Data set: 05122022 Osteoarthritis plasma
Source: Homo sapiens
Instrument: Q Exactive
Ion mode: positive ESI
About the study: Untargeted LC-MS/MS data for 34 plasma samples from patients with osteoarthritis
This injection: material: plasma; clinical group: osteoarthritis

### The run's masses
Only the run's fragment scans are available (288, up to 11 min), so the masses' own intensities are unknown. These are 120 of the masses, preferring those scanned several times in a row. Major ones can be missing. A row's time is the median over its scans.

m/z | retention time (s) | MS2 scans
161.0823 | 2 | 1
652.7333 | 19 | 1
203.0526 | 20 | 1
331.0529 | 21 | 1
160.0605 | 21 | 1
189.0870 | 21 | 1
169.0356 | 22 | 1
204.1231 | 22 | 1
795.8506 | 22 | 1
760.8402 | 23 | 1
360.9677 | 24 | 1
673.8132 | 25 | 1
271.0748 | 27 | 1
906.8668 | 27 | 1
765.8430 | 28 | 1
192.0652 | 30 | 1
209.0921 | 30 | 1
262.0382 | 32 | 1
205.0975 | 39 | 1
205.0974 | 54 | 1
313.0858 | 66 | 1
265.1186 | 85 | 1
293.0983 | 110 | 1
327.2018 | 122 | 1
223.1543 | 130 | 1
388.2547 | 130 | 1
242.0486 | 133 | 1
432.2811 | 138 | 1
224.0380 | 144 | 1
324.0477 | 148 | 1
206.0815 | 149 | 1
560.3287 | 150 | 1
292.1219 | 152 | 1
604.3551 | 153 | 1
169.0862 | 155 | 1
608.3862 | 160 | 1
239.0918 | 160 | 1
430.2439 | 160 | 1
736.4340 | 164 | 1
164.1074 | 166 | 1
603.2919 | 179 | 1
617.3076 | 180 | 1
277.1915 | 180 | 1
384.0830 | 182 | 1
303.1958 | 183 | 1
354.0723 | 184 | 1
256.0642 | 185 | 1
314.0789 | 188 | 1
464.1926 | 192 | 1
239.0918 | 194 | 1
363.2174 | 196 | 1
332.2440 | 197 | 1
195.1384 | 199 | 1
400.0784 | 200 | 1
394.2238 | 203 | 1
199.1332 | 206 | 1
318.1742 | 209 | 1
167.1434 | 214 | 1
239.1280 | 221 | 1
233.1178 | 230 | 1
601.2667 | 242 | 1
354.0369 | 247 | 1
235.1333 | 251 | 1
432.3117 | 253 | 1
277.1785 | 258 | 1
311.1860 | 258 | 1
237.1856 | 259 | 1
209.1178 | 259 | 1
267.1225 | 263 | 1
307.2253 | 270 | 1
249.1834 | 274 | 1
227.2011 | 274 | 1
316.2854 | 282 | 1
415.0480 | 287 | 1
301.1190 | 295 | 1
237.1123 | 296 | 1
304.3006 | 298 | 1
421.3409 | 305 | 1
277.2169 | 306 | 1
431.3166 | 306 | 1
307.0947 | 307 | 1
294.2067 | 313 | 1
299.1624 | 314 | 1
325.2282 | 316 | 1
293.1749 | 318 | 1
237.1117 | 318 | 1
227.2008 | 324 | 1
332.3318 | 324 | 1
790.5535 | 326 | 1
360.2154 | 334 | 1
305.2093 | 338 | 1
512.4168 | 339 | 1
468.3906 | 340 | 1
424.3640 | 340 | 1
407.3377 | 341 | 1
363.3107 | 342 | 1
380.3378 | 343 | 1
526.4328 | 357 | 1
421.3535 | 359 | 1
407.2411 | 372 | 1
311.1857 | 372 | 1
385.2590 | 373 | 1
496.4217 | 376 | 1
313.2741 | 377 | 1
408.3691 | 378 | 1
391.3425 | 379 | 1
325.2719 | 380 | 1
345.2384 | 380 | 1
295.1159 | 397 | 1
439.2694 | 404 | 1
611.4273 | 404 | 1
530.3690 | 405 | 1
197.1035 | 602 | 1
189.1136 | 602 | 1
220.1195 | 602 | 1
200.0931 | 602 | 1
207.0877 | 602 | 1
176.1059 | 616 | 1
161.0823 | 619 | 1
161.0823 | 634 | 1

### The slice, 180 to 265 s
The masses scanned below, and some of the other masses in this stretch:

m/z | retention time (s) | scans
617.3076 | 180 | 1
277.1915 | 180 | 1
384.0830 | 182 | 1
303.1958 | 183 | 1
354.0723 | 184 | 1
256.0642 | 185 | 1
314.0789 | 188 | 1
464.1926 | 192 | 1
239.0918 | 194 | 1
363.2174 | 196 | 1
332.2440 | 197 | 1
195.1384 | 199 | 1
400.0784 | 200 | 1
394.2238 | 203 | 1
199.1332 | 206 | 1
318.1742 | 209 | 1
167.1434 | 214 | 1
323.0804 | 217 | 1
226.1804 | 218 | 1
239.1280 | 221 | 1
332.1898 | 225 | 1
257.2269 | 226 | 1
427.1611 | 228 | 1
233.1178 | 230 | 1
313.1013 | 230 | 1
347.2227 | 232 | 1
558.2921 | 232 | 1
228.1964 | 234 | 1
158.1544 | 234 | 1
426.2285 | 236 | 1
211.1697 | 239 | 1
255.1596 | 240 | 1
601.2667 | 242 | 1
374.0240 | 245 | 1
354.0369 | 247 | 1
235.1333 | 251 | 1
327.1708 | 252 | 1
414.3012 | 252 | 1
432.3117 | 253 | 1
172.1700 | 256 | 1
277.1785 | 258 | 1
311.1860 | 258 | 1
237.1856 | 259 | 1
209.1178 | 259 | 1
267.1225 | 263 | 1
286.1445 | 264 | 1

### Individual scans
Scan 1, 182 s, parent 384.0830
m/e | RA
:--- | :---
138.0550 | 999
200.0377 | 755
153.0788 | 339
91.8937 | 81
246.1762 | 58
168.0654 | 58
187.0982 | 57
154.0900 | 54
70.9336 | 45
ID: [M+H]+ of C16H15F2N3O4S: Pantoprazole, COc1ccnc(CS(=O)c2nc3cc(OC(F)F)ccc3[nH]2)c1OC. Class: Benzimidazoles.
Peak formulas, by exact mass: 138.0550: C7H8NO2+; 200.0377: C8H10NO3S+ (C8H6F2N2O lost)
Ranked candidates for C16H15F2N3O4S [M+H]+: 91% Pantoprazole, COc1ccnc(CS(=O)c2nc3cc(OC(F)F)ccc3[nH]2)c1OC; 9% other

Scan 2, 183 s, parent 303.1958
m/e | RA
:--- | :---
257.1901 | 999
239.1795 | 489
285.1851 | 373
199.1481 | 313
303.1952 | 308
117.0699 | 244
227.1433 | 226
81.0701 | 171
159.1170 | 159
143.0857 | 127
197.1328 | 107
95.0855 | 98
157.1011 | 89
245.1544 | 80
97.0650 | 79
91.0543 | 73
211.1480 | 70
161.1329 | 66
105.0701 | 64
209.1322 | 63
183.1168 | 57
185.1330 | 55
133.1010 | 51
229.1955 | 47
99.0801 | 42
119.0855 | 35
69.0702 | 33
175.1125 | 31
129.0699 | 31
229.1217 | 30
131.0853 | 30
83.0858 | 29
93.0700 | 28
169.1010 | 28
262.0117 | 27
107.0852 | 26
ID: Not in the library, but it fragments like Damsin (C=C1C(=O)OC2C1CCC(C)C1CCC(=O)C12C) offset by +54.0470 = +C4H6. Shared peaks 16, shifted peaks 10. Formula C19H26O3, [M+H]+. The formula is firmer than the structure.
Peak formulas, by exact mass: 81.0701: C6H9+; 91.0543: C7H7+; 93.0700: C7H9+; 95.0855: C7H11+; 97.0650: C6H9O+; 105.0701: C8H9+ (C11H18O3 lost); 107.0852: C8H11+ (C11H16O3 lost); 117.0699: C9H9+ (C10H18O3 lost); 119.0855: C9H11+ (C10H16O3 lost); 129.0699: C10H9+ (C9H18O3 lost); 131.0853: C10H11+ (C9H16O3 lost); 133.1010: C10H13+ (C9H14O3 lost); 143.0857: C11H11+ (C8H16O3 lost); 157.1011: C12H13+ (C7H14O3 lost); 159.1170: C12H15+ (C7H12O3 lost); 161.1329: C12H17+ (C7H10O3 lost); 169.1010: C13H13+ (C6H14O3 lost); 175.1125: C12H15O+ (C7H12O2 lost); 183.1168: C14H15+ (C5H12O3 lost); 185.1330: C14H17+ (C5H10O3 lost); 197.1328: C15H17+ (C4H10O3 lost); 199.1481: C15H19+ (C4H8O3 lost); 211.1480: C16H19+ (C3H8O3 lost); 227.1433: C16H19O+ (C3H8O2 lost); 229.1217: C15H17O2+ (C4H10O lost); 229.1955: C17H25+ (C2H2O3 lost); 239.1795: C18H23+ (CH2O2 + H2O lost); 245.1544: C16H21O2+ (C3H6O lost); 257.1901: C18H25O+ (CH2O2 lost); 285.1851: C19H25O2+ (H2O lost); 303.1952: C19H27O3+ precursor

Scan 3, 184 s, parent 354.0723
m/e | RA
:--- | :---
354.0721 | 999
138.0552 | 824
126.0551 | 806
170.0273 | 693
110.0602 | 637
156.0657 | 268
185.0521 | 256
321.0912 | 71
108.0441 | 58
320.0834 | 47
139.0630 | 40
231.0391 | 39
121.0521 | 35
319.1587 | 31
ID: [M+H]+ of C15H13F2N3O3S. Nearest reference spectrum 4'-O-Demethyl pantoprazole sulfide, COc1c(CSc2nc3ccc(OC(F)F)cc3[nH]2)[nH]ccc1=O; the fit is partial, so an isomer is as likely.
Peak formulas, by exact mass: 108.0441: C6H6NO+; 110.0602: C6H8NO+; 126.0551: C6H8NO2+; 138.0552: C7H8NO2+; 170.0273: C7H8NO2S+ (C8H6F2N2O lost); 320.0834: C15H12F2N3O3+ (H2S lost); 354.0721: C15H14F2N3O3S+ precursor

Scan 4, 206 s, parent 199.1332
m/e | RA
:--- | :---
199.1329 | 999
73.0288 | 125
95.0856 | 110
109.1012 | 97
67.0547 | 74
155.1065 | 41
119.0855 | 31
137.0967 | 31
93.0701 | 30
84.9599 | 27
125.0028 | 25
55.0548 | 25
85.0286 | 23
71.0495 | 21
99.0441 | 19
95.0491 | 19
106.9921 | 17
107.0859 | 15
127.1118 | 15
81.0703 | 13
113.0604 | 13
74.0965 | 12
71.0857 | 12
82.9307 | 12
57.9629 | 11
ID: Ion formula C11H19O3+; adduct and structure open.
Peak formulas, by exact mass: 55.0548: C4H7+ (C7H12O3 lost); 67.0547: C5H7+ (C6H12O3 lost); 71.0495: C4H7O+ (C7H12O2 lost); 71.0857: C5H11+ (C6H8O3 lost); 73.0288: C3H5O2+ (C8H14O lost); 81.0703: C6H9+ (C5H10O3 lost); 85.0286: C4H5O2+ (C7H14O lost); 93.0701: C7H9+ (C4H10O3 lost); 95.0491: C6H7O+ (C5H12O2 lost); 95.0856: C7H11+ (C4H8O3 lost); 99.0441: C5H7O2+ (C6H12O lost); 107.0859: C8H11+ (C3H8O3 lost); 109.1012: C8H13+ (C3H6O3 lost); 113.0604: C6H9O2+ (C5H10O lost); 119.0855: C9H11+; 127.1118: C8H15O+ (C3H4O2 lost); 137.0967: C9H13O+ (C2H6O2 lost); 155.1065: C9H15O2+ (C2H4O lost); 199.1329: C11H19O3+ precursor

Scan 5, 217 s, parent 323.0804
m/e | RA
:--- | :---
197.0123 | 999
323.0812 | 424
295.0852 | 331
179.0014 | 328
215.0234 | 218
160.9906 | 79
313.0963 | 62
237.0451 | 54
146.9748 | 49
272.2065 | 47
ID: Reads as metal adduct ion.

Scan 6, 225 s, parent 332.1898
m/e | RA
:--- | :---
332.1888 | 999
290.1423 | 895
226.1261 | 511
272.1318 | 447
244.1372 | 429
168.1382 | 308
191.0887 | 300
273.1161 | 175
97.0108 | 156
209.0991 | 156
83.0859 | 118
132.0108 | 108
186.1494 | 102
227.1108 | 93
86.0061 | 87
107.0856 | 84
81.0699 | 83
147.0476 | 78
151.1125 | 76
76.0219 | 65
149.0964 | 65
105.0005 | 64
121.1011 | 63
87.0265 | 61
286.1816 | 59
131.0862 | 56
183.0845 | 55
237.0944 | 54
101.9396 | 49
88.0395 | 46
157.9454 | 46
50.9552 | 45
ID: C16H30NO4S+; most likely C16H29NO4S as [M+H]+. No structure assigned.
Peak formulas, by exact mass: 76.0219: C2H6NS+; 81.0699: C6H9+; 83.0859: C6H11+; 86.0061: C3H4NS+; 87.0265: C4H7S+; 88.0395: C3H6NO2+; 97.0108: C5H5S+; 105.0005: C3H5O2S+; 107.0856: C8H11+; 121.1011: C9H13+; 131.0862: C10H11+; 132.0108: C4H6NO2S+; 147.0476: C6H11O2S+ (C10H19NO2 lost); 149.0964: C10H13O+; 151.1125: C10H15O+ (C6H15NO3S lost); 168.1382: C10H18NO+ (C6H12O3S lost); 183.0845: C10H15OS+ (C6H15NO3 lost); 186.1494: C10H20NO2+ (C6H10O2S lost); 226.1261: C12H20NOS+ (C4H10O3 lost); 227.1108: C12H19O2S+ (C4H11NO2 lost); 237.0944: C13H17O2S+; 244.1372: C12H22NO2S+ (C4H8O2 lost); 272.1318: C13H22NO3S+ (C3H8O lost); 273.1161: C13H21O4S+ (C3H9N lost); 290.1423: C13H24NO4S+ (C3H6 lost); 332.1888: C16H30NO4S+ precursor
Ranked candidates for C16H29NO4S [M+H]+: 11% CC(C)OC(=O)C1CSC(CCCCCCCCC(=O)O)N1 (in silico); 89% other

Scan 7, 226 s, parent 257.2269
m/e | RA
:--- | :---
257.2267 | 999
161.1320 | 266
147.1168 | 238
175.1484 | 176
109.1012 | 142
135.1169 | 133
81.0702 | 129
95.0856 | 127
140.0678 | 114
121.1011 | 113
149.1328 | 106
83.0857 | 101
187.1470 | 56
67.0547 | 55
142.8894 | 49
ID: Ion formula C19H29+; adduct and structure open. This scan alone may not settle the call.
Peak formulas, by exact mass: 67.0547: C5H7+ (C14H22 lost); 81.0702: C6H9+ (C13H20 lost); 83.0857: C6H11+ (C13H18 lost); 95.0856: C7H11+ (C12H18 lost); 109.1012: C8H13+ (C11H16 lost); 121.1011: C9H13+ (C10H16 lost); 135.1169: C10H15+ (C9H14 lost); 147.1168: C11H15+ (C8H14 lost); 149.1328: C11H17+ (C8H12 lost); 161.1320: C12H17+ (C7H12 lost); 175.1484: C13H19+ (C6H10 lost); 257.2267: C19H29+ precursor
Ranked candidates: 14% Androstane-3,17-diol, CC12CCC3C(CCC4CC(O)CCC43C)C1CCC2O as [M+H-2H2O]+; 7% CC12CCCC1C1CC=C3CC(O)CCC3(C)C1CC2 as [M+H-H2O]+; 7% CC12CCCC=C1CCC1C2CCC2(C)C(O)CCC12 as [M+H-H2O]+; 72% other

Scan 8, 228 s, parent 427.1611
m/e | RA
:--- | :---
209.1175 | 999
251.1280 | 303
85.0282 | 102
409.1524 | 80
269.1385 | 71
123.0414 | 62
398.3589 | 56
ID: Ion formula C20H27O10+; adduct and structure open.
Peak formulas, by exact mass: 85.0282: C4H5O2+; 209.1175: C12H17O3+; 251.1280: C14H19O4+ (C6H8O6 lost); 269.1385: C14H21O5+ (C6H6O5 lost)

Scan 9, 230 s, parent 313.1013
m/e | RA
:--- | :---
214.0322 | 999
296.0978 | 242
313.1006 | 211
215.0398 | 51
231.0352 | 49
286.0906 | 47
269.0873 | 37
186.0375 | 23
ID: Tentative composition C17H17N2O2S+.
Peak formulas, by exact mass: 214.0322: C12H8NOS+ (C5H9NO lost); 286.0906: C16H16NO2S+ (HCN lost); 296.0978: C17H16N2OS+•; 313.1006: C17H17N2O2S+ precursor

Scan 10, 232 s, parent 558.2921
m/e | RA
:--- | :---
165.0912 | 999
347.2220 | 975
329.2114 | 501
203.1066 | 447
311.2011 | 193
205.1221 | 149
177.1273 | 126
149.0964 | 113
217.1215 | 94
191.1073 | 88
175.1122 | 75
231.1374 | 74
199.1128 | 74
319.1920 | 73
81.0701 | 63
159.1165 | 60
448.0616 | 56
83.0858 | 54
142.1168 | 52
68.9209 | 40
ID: C27H44NO11+; most likely C27H40O11 as [M+NH4]+. No structure assigned.
Peak formulas, by exact mass: 81.0701: C6H9+; 83.0858: C6H11+; 149.0964: C10H13O+; 159.1165: C12H15+; 165.0912: C10H13O2+; 175.1122: C12H15O+; 177.1273: C12H17O+; 191.1073: C12H15O2+; 199.1128: C14H15O+; 203.1066: C13H15O2+; 205.1221: C13H17O2+; 231.1374: C15H19O2+; 319.1920: C19H27O4+; 329.2114: C21H29O3+; 347.2220: C21H31O4+

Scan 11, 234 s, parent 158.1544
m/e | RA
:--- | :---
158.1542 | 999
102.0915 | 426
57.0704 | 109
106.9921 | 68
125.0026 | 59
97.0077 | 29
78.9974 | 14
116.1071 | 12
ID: C9H20NO+; most likely C9H19NO as [M+H]+. No structure assigned.
Peak formulas, by exact mass: 57.0704: C4H9+ (C5H11NO lost); 102.0915: C5H12NO+ (C4H8 lost); 158.1542: C9H20NO+ precursor

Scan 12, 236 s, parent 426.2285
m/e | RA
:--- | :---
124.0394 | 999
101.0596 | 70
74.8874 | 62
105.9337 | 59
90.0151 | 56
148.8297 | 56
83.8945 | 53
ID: Tentative composition C25H32NO5+.
Peak formulas, by exact mass: 101.0596: C5H9O2+; 124.0394: C6H6NO2+

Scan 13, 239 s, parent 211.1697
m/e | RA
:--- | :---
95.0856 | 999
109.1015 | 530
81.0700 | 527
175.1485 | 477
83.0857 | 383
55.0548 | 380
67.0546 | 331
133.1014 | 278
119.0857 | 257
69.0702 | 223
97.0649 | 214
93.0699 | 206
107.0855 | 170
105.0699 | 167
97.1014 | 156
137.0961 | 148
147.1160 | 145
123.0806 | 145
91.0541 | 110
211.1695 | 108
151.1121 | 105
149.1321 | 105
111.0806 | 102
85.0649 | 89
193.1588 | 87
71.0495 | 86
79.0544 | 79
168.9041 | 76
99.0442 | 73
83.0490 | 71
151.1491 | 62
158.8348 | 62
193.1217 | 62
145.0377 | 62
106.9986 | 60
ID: Likely the lipid FA 13:1;O (C13H24O3, [M+H-H2O]+).
Peak formulas, by exact mass: 55.0548: C4H7+ (C9H16O2 lost); 67.0546: C5H7+ (C8H16O2 lost); 69.0702: C5H9+ (C8H14O2 lost); 71.0495: C4H7O+ (C9H16O lost); 79.0544: C6H7+ (C7H16O2 lost); 81.0700: C6H9+ (C7H14O2 lost); 83.0490: C5H7O+ (C8H16O lost); 83.0857: C6H11+ (C7H12O2 lost); 85.0649: C5H9O+ (C8H14O lost); 91.0541: C7H7+; 93.0699: C7H9+ (C6H14O2 lost); 95.0856: C7H11+ (C6H12O2 lost); 97.0649: C6H9O+ (C7H14O lost); 97.1014: C7H13+ (C6H10O2 lost); 99.0442: C5H7O2+ (C8H16 lost); 105.0699: C8H9+; 107.0855: C8H11+ (C5H12O2 lost); 109.1015: C8H13+ (C5H10O2 lost); 111.0806: C7H11O+ (C6H12O lost); 123.0806: C8H11O+ (C5H12O lost); 133.1014: C10H13+; 137.0961: C9H13O+ (C4H10O lost); 149.1321: C11H17+ (C2H6O2 lost); 151.1121: C10H15O+ (C3H8O lost); 151.1491: C11H19+ (C2H4O2 lost); 175.1485: C13H19+ (2 H2O lost); 193.1588: C13H21O+ (H2O lost); 211.1695: C13H23O2+ precursor

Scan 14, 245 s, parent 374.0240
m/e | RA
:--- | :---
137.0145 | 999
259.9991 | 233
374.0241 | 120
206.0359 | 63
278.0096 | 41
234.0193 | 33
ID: C14H13N3O4S2, seen as [M+Na]+. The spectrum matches Meloxicam, Cc1cnc(NC(=O)C2=C(O)c3ccccc3S(=O)(=O)N2C)s1 (MSI level 2). Ambiguous: Cc1cnc(NC(=O)C2C(=O)c3ccccc3S(=O)(=O)N2C)s1 fits too. Belongs to Benzothiazines.
Peak formulas, by exact mass: 137.0145: C4H6N2NaS+; 234.0193: C9H9NNaO3S+ (C5H4N2OS lost); 259.9991: C10H7NNaO4S+ (C4H6N2S lost); 374.0241: C14H13N3NaO4S2+ precursor

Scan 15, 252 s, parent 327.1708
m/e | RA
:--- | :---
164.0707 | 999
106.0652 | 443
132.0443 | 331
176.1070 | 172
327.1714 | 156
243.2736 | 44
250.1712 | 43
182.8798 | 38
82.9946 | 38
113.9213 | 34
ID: C19H23N2O3+; most likely C19H22N2O3 as [M+H]+. No structure assigned. Class: Benzene and substituted derivatives.
Peak formulas, by exact mass: 106.0652: C7H8N+; 132.0443: C8H6NO+ (C11H17NO2 lost); 164.0707: C9H10NO2+ (C10H13NO lost); 176.1070: C11H14NO+ (C8H9NO2 lost); 327.1714: C19H23N2O3+ precursor
Ranked candidates for C19H22N2O3 [M+H]+: 44% COC(=O)Nc1ccc(Cc2ccc(NC(=O)C(C)C)cc2)cc1; 56% other

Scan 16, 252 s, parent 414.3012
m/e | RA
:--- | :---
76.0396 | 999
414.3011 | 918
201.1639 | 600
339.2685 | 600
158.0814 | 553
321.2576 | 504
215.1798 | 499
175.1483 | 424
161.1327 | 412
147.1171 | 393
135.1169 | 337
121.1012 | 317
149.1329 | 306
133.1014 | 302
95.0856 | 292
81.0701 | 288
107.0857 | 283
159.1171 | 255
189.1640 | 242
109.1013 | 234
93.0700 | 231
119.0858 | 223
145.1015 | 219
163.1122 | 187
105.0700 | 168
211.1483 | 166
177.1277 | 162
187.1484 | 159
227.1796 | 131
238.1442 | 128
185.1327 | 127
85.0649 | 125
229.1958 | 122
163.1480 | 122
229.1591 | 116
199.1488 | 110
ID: Ion formula C26H40NO3+; adduct and structure open. Class: Steroids and steroid derivatives.
Peak formulas, by exact mass: 76.0396: C2H6NO2+; 81.0701: C6H9+; 85.0649: C5H9O+; 93.0700: C7H9+; 95.0856: C7H11+; 105.0700: C8H9+; 107.0857: C8H11+; 109.1013: C8H13+; 119.0858: C9H11+; 121.1012: C9H13+; 133.1014: C10H13+; 135.1169: C10H15+; 145.1015: C11H13+; 147.1171: C11H15+; 149.1329: C11H17+; 158.0814: C7H12NO3+; 159.1171: C12H15+; 161.1327: C12H17+; 163.1122: C11H15O+; 163.1480: C12H19+; 175.1483: C13H19+; 177.1277: C12H17O+; 185.1327: C14H17+; 187.1484: C14H19+; 189.1640: C14H21+; 199.1488: C15H19+; 201.1639: C15H21+; 211.1483: C16H19+; 215.1798: C16H23+ (C10H17NO3 lost); 227.1796: C17H23+ (C9H17NO3 lost); 229.1591: C16H21O+ (C10H19NO2 lost); 229.1958: C17H25+ (C9H15NO3 lost); 238.1442: C13H20NO3+ (C13H20 lost); 321.2576: C24H33+ (C2H7NO3 lost); 339.2685: C24H35O+ (C2H5NO2 lost); 414.3011: C26H40NO3+ precursor

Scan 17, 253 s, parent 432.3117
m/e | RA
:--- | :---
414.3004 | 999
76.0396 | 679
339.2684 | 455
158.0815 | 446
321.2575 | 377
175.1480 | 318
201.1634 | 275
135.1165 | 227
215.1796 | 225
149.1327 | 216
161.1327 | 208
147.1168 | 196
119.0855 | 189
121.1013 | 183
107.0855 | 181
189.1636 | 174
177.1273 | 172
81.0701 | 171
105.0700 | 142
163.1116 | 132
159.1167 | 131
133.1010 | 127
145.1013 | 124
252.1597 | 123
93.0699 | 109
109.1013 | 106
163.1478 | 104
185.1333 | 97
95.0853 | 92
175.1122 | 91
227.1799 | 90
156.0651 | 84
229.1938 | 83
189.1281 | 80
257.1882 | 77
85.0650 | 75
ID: Putatively Glycoursodeoxycholic acid (C26H43NO5, [M+H-H2O]+): CC(CCC(=O)NCC(=O)O)C1CCC2C3C(O)CC4CC(O)CCC4(C)C3CCC12C. Belongs to Lipids and lipid-like molecules / Steroids and steroid derivatives.
Peak formulas, by exact mass: 76.0396: C2H6NO2+; 81.0701: C6H9+; 93.0699: C7H9+; 95.0853: C7H11+; 105.0700: C8H9+; 107.0855: C8H11+; 109.1013: C8H13+; 119.0855: C9H11+; 121.1013: C9H13+; 133.1010: C10H13+; 135.1165: C10H15+; 145.1013: C11H13+; 147.1168: C11H15+; 149.1327: C11H17+; 158.0815: C7H12NO3+; 159.1167: C12H15+; 161.1327: C12H17+; 163.1116: C11H15O+; 163.1478: C12H19+; 175.1122: C12H15O+; 175.1480: C13H19+; 177.1273: C12H17O+; 185.1333: C14H17+; 189.1281: C13H17O+; 189.1636: C14H21+; 201.1634: C15H21+; 215.1796: C16H23+; 227.1799: C17H23+; 252.1597: C14H22NO3+ (C12H20O lost); 321.2575: C24H33+; 339.2684: C24H35O+ (C2H7NO3 lost); 414.3004: C26H40NO3+ (H2O lost)

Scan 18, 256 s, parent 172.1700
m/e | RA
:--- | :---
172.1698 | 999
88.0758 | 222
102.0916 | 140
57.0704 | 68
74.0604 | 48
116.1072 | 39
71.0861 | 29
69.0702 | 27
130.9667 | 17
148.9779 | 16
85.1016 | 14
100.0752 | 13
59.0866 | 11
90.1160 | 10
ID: Likely Decanamide, CCCCCCCCCC(N)=O (C10H21NO, [M+H]+). Class: Fatty Acyls.
Peak formulas, by exact mass: 57.0704: C4H9+ (C6H13NO lost); 69.0702: C5H9+ (C5H13NO lost); 71.0861: C5H11+ (C5H11NO lost); 74.0604: C3H8NO+ (C7H14 lost); 85.1016: C6H13+ (C4H9NO lost); 88.0758: C4H10NO+ (C6H12 lost); 100.0752: C5H10NO+ (C5H12 lost); 102.0916: C5H12NO+ (C5H10 lost); 116.1072: C6H14NO+ (C4H8 lost); 172.1698: C10H22NO+ precursor
Ranked candidates for C10H21NO [M+H]+: 73% Decanamide, CCCCCCCCCC(N)=O; 27% other

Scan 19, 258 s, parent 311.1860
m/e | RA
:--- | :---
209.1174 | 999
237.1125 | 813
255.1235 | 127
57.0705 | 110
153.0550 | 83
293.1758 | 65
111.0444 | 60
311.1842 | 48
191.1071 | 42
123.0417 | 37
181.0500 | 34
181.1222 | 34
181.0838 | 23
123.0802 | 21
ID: C17H27O5+; most likely C17H26O5 as [M+H]+. No structure assigned.
Peak formulas, by exact mass: 57.0705: C4H9+; 111.0444: C6H7O2+; 153.0550: C8H9O3+ (C9H18O2 lost); 191.1071: C12H15O2+ (C5H12O3 lost); 209.1174: C12H17O3+ (C5H10O2 lost); 237.1125: C13H17O4+ (C4H10O lost); 255.1235: C13H19O5+ (C4H8 lost); 293.1758: C17H25O4+ (H2O lost); 311.1842: C17H27O5+ precursor

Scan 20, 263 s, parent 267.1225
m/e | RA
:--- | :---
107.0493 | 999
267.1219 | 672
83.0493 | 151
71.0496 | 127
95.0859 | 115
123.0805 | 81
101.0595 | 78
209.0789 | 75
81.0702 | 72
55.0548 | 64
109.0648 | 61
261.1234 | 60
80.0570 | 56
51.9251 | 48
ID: Ion formula C14H19O5+; adduct and structure open.
Peak formulas, by exact mass: 55.0548: C4H7+; 71.0496: C4H7O+ (C10H12O4 lost); 81.0702: C6H9+ (C8H10O5 lost); 83.0493: C5H7O+ (C9H12O4 lost); 95.0859: C7H11+ (C7H8O5 lost); 101.0595: C5H9O2+ (C9H10O3 lost); 107.0493: C7H7O+ (C7H12O4 lost); 109.0648: C7H9O+ (C7H10O4 lost); 123.0805: C8H11O+ (C6H8O4 lost); 267.1219: C14H19O5+ precursor

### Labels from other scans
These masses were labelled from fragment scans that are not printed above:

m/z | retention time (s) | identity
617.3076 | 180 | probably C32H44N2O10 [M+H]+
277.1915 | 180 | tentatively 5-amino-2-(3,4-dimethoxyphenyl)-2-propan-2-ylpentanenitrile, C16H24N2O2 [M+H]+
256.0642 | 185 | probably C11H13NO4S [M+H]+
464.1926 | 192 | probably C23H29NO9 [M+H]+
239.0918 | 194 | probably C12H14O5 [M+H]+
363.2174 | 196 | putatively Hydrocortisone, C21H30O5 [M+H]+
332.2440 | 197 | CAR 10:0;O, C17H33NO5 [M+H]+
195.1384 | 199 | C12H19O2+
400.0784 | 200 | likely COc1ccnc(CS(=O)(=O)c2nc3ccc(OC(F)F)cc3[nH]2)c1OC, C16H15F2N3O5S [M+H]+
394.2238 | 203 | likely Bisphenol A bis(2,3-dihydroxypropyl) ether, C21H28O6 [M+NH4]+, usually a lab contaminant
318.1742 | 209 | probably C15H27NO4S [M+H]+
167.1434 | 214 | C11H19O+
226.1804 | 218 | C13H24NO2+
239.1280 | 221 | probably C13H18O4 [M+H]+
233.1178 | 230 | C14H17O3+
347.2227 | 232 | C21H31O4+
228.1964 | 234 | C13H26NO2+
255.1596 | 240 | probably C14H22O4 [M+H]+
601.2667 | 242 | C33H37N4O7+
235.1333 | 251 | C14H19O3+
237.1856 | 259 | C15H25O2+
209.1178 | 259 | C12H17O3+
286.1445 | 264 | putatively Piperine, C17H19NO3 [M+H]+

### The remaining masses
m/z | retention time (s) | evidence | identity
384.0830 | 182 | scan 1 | Pantoprazole, C16H15F2N3O4S [M+H]+
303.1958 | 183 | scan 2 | probably C19H26O3 [M+H]+
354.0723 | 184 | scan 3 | tentatively 4'-O-Demethyl pantoprazole sulfide or an isomer, C15H13F2N3O3S [M+H]+
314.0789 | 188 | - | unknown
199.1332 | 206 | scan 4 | C11H19O3+
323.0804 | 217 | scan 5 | probably a metal adduct ion
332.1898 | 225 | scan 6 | probably C16H29NO4S [M+H]+
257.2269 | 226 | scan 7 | probably C19H29+
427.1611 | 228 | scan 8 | C20H27O10+
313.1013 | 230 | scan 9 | tentatively C17H17N2O2S+
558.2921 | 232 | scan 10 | probably C27H40O11 [M+NH4]+
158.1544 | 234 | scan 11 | probably C9H19NO [M+H]+
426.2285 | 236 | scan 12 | tentatively C25H32NO5+
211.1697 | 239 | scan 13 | likely FA 13:1;O, C13H24O3 [M+H-H2O]+
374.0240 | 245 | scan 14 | putatively Meloxicam or an isomer, C14H13N3O4S2 [M+Na]+
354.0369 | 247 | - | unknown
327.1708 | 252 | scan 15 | probably C19H22N2O3 [M+H]+
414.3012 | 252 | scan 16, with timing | probably [M+H-2H2O]+ of the molecule that gives 432.3117 (putatively Glycoursodeoxycholic acid)
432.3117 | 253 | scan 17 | putatively Glycoursodeoxycholic acid, C26H43NO5 [M+H-H2O]+
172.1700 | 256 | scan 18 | likely Decanamide, C10H21NO [M+H]+
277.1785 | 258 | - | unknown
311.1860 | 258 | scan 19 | probably C17H26O5 [M+H]+
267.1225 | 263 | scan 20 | C14H19O5+

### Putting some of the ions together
- At 253 s, 2 masses probably come from one molecule, putatively Glycoursodeoxycholic acid (C26H43NO5): 432.3117 [M+H-H2O]+ and 414.3012 [M+H-2H2O]+.